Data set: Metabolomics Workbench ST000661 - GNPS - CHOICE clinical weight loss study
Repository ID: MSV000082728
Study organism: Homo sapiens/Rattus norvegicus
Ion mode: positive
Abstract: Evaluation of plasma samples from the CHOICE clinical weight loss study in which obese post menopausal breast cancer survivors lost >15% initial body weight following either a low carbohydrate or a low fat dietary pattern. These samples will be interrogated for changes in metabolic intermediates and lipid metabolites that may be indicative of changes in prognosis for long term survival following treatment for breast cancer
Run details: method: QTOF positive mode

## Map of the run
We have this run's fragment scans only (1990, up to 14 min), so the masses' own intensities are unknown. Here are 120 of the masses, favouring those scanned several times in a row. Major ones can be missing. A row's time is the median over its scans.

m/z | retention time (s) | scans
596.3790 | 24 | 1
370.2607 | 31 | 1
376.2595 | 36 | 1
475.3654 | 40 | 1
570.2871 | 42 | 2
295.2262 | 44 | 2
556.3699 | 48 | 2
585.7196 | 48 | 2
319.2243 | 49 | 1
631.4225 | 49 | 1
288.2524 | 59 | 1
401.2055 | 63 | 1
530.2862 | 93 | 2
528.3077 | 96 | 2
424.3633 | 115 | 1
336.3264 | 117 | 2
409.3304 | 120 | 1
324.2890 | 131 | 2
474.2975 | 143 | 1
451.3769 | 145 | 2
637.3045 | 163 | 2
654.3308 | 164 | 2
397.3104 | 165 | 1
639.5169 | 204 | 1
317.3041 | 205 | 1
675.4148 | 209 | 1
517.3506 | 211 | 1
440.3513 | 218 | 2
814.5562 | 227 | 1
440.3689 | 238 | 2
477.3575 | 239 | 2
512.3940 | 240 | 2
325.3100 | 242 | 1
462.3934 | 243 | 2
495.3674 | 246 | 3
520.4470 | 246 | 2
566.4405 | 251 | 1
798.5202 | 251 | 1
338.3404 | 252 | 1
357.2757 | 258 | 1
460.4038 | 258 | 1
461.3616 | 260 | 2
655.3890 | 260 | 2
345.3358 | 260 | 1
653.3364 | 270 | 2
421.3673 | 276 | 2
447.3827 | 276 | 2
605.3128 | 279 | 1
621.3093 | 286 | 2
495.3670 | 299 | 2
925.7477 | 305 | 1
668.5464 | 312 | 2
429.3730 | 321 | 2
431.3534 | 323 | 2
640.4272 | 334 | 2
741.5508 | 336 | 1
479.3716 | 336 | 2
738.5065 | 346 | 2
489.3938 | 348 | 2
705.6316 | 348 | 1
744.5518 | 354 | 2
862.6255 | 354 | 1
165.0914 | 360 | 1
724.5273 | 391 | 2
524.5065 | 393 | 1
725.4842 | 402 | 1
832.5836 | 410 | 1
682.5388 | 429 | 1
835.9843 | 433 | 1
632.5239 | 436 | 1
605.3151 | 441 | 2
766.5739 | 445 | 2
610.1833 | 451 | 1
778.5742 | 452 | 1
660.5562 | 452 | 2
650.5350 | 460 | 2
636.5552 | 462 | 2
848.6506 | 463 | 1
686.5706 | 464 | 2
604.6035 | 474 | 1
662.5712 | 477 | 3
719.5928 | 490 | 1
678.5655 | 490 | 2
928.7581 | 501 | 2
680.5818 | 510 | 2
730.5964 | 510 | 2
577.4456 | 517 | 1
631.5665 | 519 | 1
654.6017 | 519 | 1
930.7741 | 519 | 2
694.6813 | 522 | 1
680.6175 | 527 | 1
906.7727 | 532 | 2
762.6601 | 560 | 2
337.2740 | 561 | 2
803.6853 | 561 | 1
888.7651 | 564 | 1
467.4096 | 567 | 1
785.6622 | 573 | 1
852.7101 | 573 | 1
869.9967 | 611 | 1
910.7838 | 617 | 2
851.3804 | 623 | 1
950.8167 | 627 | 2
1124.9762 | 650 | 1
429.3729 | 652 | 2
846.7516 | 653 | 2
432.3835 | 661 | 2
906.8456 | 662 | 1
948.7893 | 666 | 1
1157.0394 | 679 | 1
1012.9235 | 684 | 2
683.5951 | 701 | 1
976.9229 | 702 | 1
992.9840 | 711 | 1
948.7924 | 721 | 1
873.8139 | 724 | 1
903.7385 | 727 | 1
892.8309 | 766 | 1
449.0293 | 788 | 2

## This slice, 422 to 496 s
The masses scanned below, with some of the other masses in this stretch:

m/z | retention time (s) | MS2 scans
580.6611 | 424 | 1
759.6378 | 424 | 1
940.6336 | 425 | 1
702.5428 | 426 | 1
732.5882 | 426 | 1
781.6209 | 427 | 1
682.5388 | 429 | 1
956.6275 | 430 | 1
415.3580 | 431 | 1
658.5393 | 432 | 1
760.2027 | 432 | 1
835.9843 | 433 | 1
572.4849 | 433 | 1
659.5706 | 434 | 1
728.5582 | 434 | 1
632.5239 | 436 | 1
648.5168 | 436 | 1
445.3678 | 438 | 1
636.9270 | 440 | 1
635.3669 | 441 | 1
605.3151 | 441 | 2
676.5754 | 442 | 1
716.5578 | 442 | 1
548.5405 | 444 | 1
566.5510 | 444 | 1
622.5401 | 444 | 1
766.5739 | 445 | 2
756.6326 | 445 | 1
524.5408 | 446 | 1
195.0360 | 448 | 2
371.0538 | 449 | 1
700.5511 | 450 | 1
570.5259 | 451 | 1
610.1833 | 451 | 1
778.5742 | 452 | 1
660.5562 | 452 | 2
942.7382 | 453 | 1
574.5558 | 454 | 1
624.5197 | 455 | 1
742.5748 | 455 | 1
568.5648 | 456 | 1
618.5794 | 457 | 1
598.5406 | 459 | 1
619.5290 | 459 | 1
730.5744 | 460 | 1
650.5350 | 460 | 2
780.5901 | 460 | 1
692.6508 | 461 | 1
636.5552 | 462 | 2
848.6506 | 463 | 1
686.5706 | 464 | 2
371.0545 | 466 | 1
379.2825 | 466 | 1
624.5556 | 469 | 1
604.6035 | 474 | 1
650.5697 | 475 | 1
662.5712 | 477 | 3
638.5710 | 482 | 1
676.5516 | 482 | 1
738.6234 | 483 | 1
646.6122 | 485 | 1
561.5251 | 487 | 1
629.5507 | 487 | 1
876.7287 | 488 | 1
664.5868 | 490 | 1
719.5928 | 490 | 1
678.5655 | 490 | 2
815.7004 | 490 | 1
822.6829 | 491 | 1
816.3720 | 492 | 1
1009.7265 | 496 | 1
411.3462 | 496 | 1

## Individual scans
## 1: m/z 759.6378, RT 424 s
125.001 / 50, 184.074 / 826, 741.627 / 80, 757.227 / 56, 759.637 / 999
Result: Lipid: SM 38:1;O2 (C43H87N2O6P, [M+H]+). Only the total of carbons and double bonds is known.
Peak formulas, by exact mass:
  759.637 precursor
  741.627 C43H86N2O5P+ (loss of H2O)
  184.074 C5H15NO4P+
  125.001 C2H6O4P+

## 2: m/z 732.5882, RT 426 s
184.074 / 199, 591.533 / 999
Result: Probably PC O-33:1, C41H82NO7P, as [M+H]+. Confidence 0.83.
Peak formulas, by exact mass:
  591.533 C38H71O4+
  184.074 C5H15NO4P+

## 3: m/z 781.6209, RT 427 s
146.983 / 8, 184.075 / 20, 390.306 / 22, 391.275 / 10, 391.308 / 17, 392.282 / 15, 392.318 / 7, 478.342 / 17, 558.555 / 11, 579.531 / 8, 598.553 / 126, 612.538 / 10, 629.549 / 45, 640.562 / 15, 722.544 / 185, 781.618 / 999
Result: Appears at about the same time as scan 1, and the two masses fit one molecule, C43H87N2O6P, as [M+H]+ there and [M+Na]+ here. Probably SM 38:1;O2, C43H87N2O6P, as [M+Na]+. A better scan would help confirm this. Confidence 0.77.
Peak formulas, by exact mass:
  781.618 precursor
  722.544 C40H78NNaO6P+ (loss of C3H9N)
  598.553 C38H73NNaO2+ (loss of C5H14NO4P)
  478.342 C26H50NNaO3P+
  392.318 C24H42NO3+

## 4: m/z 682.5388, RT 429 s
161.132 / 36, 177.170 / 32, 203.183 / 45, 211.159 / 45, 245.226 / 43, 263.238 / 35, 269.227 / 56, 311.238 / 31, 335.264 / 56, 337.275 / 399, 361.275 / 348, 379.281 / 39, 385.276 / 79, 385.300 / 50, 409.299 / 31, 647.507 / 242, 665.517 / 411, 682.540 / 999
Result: DG 40:8, C43H68O5, [M+NH4]+; diacylglycerol by its class-specific fragments. Sum composition; the individual chains are not resolved.
Peak formulas, by exact mass:
  682.540 precursor
  665.517 C43H69O5+ (loss of NH3)
  647.507 C43H67O4+ (loss of H2O + NH3)
  385.300 C25H39NO2+•
  385.276 C25H37O3+
  361.275 C23H37O3+
  337.275 C21H37O3+
  311.238 C22H31O+
  269.227 C20H29+
  263.238 C18H31O+
  245.226 C18H29+
  161.132 C12H17+

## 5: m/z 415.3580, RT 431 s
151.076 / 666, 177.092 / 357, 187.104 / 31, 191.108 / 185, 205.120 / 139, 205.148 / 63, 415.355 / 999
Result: Tentative formulas, best first: C28H47O2+, score 0.53. Assuming C28H47O2+: assigned product ions: 177.092 C11H13O2+, 151.076 C9H11O2+. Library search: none.

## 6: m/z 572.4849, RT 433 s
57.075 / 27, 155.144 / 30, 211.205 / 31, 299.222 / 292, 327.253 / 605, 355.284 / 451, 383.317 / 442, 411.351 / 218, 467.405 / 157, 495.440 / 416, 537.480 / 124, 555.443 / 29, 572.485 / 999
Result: Level 3: TG 30:0 | C33H62O6 | [M+NH4]+.
Peak formulas, by exact mass:
  572.485 precursor
  495.440 C31H59O4+ (loss of C2H7NO2)
  383.317 C23H43O4+ (loss of C10H23NO2)
  355.284 C21H39O4+
  327.253 C19H35O4+
  299.222 C17H31O4+

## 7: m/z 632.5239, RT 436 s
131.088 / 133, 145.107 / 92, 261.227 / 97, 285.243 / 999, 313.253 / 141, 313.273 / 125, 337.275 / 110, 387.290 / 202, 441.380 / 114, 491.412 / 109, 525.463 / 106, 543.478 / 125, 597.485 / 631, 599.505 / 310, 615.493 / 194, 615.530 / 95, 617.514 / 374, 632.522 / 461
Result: Level 3: DG 14:0_22:5 | C39H66O5 | [M+NH4]+.
Peak formulas, by exact mass:
  632.522 precursor
  543.478 C36H63O3+ (loss of C3H7NO2)
  491.412 C31H55O4+ (loss of C8H15NO)
  387.290 C25H39O3+
  337.275 C21H37O3+
  313.273 C19H37O3+
  313.253 C22H33O+
  285.243 C17H33O3+

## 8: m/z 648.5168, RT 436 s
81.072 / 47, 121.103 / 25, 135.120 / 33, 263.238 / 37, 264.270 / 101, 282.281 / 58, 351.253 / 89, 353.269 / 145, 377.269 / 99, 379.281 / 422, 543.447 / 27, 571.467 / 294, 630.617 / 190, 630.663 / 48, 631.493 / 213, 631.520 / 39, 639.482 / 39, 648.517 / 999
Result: Tentative composition C39H70NO6+. A better scan would help confirm this.

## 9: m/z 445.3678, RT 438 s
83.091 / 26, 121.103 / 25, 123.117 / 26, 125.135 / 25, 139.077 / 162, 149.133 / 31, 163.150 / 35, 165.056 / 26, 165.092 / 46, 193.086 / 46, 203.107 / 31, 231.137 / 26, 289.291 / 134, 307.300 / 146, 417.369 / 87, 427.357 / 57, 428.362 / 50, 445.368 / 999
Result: Ion formula C29H49O3+; adduct and structure open. Confidence 0.98.
Peak formulas, by exact mass:
  445.368 precursor
  427.357 C29H47O2+ (loss of H2O)
  307.300 C21H39O+ (loss of C8H10O2)
  289.291 C21H37+ (loss of C8H12O3)
  203.107 C13H15O2+
  193.086 C11H13O3+
  165.092 C10H13O2+
  165.056 C9H9O3+
  149.133 C11H17+
  123.117 C9H15+

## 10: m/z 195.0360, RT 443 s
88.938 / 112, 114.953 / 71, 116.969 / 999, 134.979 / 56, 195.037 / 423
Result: Likely inorganic or metal-containing ion. Confidence 0.80.

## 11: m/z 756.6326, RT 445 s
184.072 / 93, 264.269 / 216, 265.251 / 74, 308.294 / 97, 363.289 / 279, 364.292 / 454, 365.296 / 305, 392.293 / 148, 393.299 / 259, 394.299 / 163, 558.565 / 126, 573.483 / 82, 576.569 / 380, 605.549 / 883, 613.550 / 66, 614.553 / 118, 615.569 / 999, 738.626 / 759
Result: Lipid HexCer 38:1;O2 (C44H85NO8, [M+H]+); chains and positions are not fixed. Confidence 0.92.
Peak formulas, by exact mass:
  738.626 C44H84NO7+ (loss of H2O)
  615.569 C41H75O3+
  605.549 C39H73O4+ (loss of C5H13NO4)
  558.565 C38H72NO+ (loss of C6H14O7)
  393.299 C24H41O4+
  392.293 C24H40O4+•
  363.289 C23H39O3+
  308.294 C20H38NO+
  264.269 C18H34N+

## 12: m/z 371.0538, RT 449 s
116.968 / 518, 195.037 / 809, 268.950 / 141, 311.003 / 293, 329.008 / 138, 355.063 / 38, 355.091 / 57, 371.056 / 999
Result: Likely metal adduct ion. Confidence 0.78.

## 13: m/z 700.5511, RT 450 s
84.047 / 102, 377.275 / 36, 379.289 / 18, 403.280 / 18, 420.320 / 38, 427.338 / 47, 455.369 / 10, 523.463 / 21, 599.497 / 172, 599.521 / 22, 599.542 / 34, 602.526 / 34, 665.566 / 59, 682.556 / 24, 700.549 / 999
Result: Tentative composition C43H74NO6+. A better scan would help confirm this.

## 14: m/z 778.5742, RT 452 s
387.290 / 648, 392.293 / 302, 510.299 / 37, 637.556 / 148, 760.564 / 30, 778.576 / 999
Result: A weak lead: PE O-40:6, C45H80NO7P, [M+H]+. Confidence 0.55.
Peak formulas, by exact mass:
  778.576 precursor
  760.564 C45H79NO6P+ (loss of H2O)
  637.556 C43H73O3+ (loss of C2H8NO4P)
  510.299 C27H45NO6P+
  392.293 C20H43NO4P+
  387.290 C25H39O3+

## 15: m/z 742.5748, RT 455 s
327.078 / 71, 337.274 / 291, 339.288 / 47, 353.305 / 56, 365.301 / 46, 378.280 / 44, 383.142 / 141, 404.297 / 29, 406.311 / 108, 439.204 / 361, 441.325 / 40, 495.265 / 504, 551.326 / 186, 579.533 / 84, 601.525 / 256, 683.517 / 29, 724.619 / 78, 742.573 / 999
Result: Tentative composition C42H81NO7P+. A better scan would help confirm this.

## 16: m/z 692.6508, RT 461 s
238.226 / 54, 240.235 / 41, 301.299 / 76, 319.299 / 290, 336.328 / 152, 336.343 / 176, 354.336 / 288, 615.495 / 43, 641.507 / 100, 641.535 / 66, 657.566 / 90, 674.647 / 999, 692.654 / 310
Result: Tentative formulas, best first: C44H86NO4+, score 0.32. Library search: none.

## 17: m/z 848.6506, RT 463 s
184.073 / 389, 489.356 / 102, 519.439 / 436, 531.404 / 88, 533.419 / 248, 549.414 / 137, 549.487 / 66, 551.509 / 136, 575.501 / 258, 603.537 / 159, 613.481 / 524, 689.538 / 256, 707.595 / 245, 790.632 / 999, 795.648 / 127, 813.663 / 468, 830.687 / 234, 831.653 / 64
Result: Tentative composition C50H91NO7P+. The call may need more than this one scan.

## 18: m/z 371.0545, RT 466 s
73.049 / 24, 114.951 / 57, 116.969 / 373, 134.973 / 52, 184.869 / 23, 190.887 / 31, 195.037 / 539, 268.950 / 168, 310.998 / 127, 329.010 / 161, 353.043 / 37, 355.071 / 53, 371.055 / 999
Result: Likely metal adduct ion. Confidence 0.78.

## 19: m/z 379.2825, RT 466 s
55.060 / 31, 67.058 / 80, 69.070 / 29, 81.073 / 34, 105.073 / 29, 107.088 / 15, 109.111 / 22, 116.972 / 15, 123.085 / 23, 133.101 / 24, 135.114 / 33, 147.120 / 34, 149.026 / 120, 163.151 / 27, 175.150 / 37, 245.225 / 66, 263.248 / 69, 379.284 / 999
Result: Tentative composition C21H40NaO4+. This ion alone may not settle the call.

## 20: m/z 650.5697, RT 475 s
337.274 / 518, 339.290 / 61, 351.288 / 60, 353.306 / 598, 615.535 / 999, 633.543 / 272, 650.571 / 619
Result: Level 3: DG 18:2_19:1 | C40H72O5 | [M+NH4]+. Chain lengths come from the fragments; sn-positions and double-bond positions are open.
Peak formulas, by exact mass:
  650.571 precursor
  633.543 C40H73O5+ (loss of NH3)
  615.535 C40H71O4+ (loss of H2O + NH3)
  353.306 C22H41O3+
  351.288 C22H39O3+
  339.290 C21H39O3+
  337.274 C21H37O3+

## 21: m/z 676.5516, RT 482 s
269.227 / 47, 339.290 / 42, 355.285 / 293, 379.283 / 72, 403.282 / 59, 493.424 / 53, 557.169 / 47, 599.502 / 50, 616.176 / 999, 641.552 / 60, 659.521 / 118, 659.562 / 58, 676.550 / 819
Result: Ion formula C41H74NO6+; adduct and structure open.

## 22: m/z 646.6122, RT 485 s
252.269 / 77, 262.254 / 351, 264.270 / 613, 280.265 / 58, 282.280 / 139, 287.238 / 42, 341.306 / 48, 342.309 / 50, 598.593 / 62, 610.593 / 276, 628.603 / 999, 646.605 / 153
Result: [M+H]+ of Cer 42:3;O2, C42H79NO3 (rule-based lipid annotation).
Peak formulas, by exact mass:
  628.603 C42H78NO2+ (loss of H2O)
  610.593 C42H76NO+ (loss of 2 H2O)
  598.593 C41H76NO+ (loss of CH4O2)
  341.306 C21H41O3+
  287.238 C20H31O+
  282.280 C18H36NO+
  280.265 C18H34NO+
  264.270 C18H34N+
  262.254 C18H32N+
  252.269 C17H34N+

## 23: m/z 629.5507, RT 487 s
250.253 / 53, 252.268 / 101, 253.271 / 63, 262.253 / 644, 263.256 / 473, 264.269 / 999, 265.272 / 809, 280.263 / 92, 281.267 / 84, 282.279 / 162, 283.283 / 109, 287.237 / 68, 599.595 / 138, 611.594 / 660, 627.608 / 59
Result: Tentative composition C37H74NO6+. The selected precursor is its M+1 isotope peak.

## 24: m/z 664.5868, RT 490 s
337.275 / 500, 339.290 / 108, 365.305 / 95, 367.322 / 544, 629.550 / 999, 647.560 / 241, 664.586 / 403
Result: The fragments point to diacylglycerol: DG 18:2_20:1, C41H74O5, [M+NH4]+. Double-bond positions are not determined.
Peak formulas, by exact mass:
  664.586 precursor
  647.560 C41H75O5+ (loss of NH3)
  629.550 C41H73O4+ (loss of H2O + NH3)
  367.322 C23H43O3+
  365.305 C23H41O3+
  339.290 C21H39O3+
  337.275 C21H37O3+

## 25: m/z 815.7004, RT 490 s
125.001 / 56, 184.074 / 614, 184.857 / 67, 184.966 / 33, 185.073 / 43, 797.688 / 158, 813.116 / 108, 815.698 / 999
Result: [M+H]+ of SM 42:1;O2, C47H95N2O6P (rule-based lipid annotation).
Peak formulas, by exact mass:
  815.698 precursor
  797.688 C47H94N2O5P+ (loss of H2O)
  184.074 C5H15NO4P+
  125.001 C2H6O4P+

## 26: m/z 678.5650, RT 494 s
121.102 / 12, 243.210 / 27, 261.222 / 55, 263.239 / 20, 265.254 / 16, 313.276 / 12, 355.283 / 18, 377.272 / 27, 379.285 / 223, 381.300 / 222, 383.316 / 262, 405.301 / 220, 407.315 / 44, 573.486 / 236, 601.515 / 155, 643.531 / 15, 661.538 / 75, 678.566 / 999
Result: Level 3: TG 38:3 | C41H72O6 | [M+NH4]+.
Peak formulas, by exact mass:
  678.566 precursor
  661.538 C41H73O6+ (loss of NH3)
  643.531 C41H71O5+ (loss of H2O + NH3)
  573.486 C37H65O4+ (loss of C4H11NO2)
  407.315 C25H43O4+
  405.301 C25H41O4+
  383.316 C23H43O4+
  381.300 C23H41O4+
  379.285 C23H39O4+
  355.283 C21H39O4+
  265.254 C18H33O+
  263.239 C18H31O+
  261.222 C18H29O+
  243.210 C18H27+
  121.102 C9H13+

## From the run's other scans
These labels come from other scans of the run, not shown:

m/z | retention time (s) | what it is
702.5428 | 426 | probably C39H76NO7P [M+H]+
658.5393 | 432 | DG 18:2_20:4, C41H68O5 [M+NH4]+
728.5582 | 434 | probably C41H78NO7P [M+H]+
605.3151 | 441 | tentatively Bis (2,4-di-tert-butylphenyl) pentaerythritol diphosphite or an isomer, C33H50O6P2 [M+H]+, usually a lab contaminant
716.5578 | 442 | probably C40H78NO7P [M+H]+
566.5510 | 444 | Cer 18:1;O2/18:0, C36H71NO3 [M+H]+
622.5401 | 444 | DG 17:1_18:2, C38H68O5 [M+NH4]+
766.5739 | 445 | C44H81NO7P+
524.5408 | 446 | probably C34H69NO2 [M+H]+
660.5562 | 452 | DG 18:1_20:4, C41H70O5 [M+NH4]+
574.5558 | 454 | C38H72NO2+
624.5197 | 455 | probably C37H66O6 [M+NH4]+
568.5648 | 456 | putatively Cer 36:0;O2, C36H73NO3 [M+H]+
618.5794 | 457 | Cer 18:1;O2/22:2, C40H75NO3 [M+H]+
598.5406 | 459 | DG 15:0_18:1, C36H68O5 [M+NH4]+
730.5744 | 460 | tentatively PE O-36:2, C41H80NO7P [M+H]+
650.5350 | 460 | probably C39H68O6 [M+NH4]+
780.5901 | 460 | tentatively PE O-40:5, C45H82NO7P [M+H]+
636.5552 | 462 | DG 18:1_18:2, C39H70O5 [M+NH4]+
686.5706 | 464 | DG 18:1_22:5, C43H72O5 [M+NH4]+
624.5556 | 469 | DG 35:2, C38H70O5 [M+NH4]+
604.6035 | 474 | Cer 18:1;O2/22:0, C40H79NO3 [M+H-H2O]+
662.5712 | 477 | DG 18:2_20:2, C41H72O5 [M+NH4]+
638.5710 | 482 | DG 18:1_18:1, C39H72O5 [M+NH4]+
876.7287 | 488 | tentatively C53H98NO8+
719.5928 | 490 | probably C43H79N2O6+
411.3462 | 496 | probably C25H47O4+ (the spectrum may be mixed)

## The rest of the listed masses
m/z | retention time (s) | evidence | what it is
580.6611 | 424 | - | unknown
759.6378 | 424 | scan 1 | SM 38:1;O2, C43H87N2O6P [M+H]+
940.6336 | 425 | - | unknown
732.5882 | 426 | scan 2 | likely PC O-33:1, C41H82NO7P [M+H]+
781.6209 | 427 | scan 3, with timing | probably [M+Na]+ of the molecule that gives 759.6378 (SM 38:1;O2)
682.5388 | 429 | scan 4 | DG 40:8, C43H68O5 [M+NH4]+
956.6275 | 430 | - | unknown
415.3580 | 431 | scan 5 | unknown
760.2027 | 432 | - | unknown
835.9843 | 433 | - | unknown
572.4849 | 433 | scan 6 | TG 30:0, C33H62O6 [M+NH4]+
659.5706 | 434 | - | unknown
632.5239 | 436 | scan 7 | DG 14:0_22:5, C39H66O5 [M+NH4]+
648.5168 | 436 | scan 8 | tentatively C39H70NO6+
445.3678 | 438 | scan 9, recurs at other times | C29H49O3+ (perhaps background, or a peak's tail)
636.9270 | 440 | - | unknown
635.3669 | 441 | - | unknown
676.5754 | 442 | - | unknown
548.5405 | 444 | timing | probably [M+H-H2O]+ of the molecule that gives 566.5510 (Cer 18:1;O2/18:0)
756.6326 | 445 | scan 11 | HexCer 38:1;O2, C44H85NO8 [M+H]+
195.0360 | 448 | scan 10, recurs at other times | probably an inorganic or metal-containing ion (perhaps background, or a peak's tail)
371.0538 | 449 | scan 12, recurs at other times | probably a metal adduct ion (perhaps background, or a peak's tail)
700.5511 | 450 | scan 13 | tentatively C43H74NO6+
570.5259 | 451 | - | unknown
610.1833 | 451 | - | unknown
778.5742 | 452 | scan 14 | tentatively PE O-40:6, C45H80NO7P [M+H]+
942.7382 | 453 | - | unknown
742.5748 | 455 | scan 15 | tentatively C42H81NO7P+
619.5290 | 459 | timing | probably [M+H]+ of the molecule that gives 636.5552 (DG 18:1_18:2)
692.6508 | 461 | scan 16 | unknown
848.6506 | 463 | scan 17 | tentatively C50H91NO7P+
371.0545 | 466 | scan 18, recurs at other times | probably a metal adduct ion (perhaps background, or a peak's tail)
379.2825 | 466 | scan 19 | tentatively C21H40NaO4+
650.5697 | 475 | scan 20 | DG 18:2_19:1, C40H72O5 [M+NH4]+
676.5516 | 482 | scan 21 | probably C41H74NO6+
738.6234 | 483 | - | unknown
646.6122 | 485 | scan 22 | Cer 42:3;O2, C42H79NO3 [M+H]+
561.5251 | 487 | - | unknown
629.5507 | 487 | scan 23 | perhaps an isotope peak of C37H74NO6+
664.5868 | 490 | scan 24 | DG 18:2_20:1, C41H74O5 [M+NH4]+
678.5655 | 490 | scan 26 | TG 38:3, C41H72O6 [M+NH4]+
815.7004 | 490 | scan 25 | SM 42:1;O2, C47H95N2O6P [M+H]+
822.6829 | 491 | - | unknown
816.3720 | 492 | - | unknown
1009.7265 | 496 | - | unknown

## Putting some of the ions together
- At 424 s, 2 masses probably come from one molecule, SM 38:1;O2 (C43H87N2O6P): 759.6378 [M+H]+ and 781.6209 [M+Na]+.
- At 444 s, 2 masses probably come from one molecule, Cer 18:1;O2/18:0 (C36H71NO3): 566.5510 [M+H]+ and 548.5405 [M+H-H2O]+.
- At 462 s, 2 masses probably come from one molecule, DG 18:1_18:2 (C39H70O5): 636.5552 [M+NH4]+ and 619.5290 [M+H]+.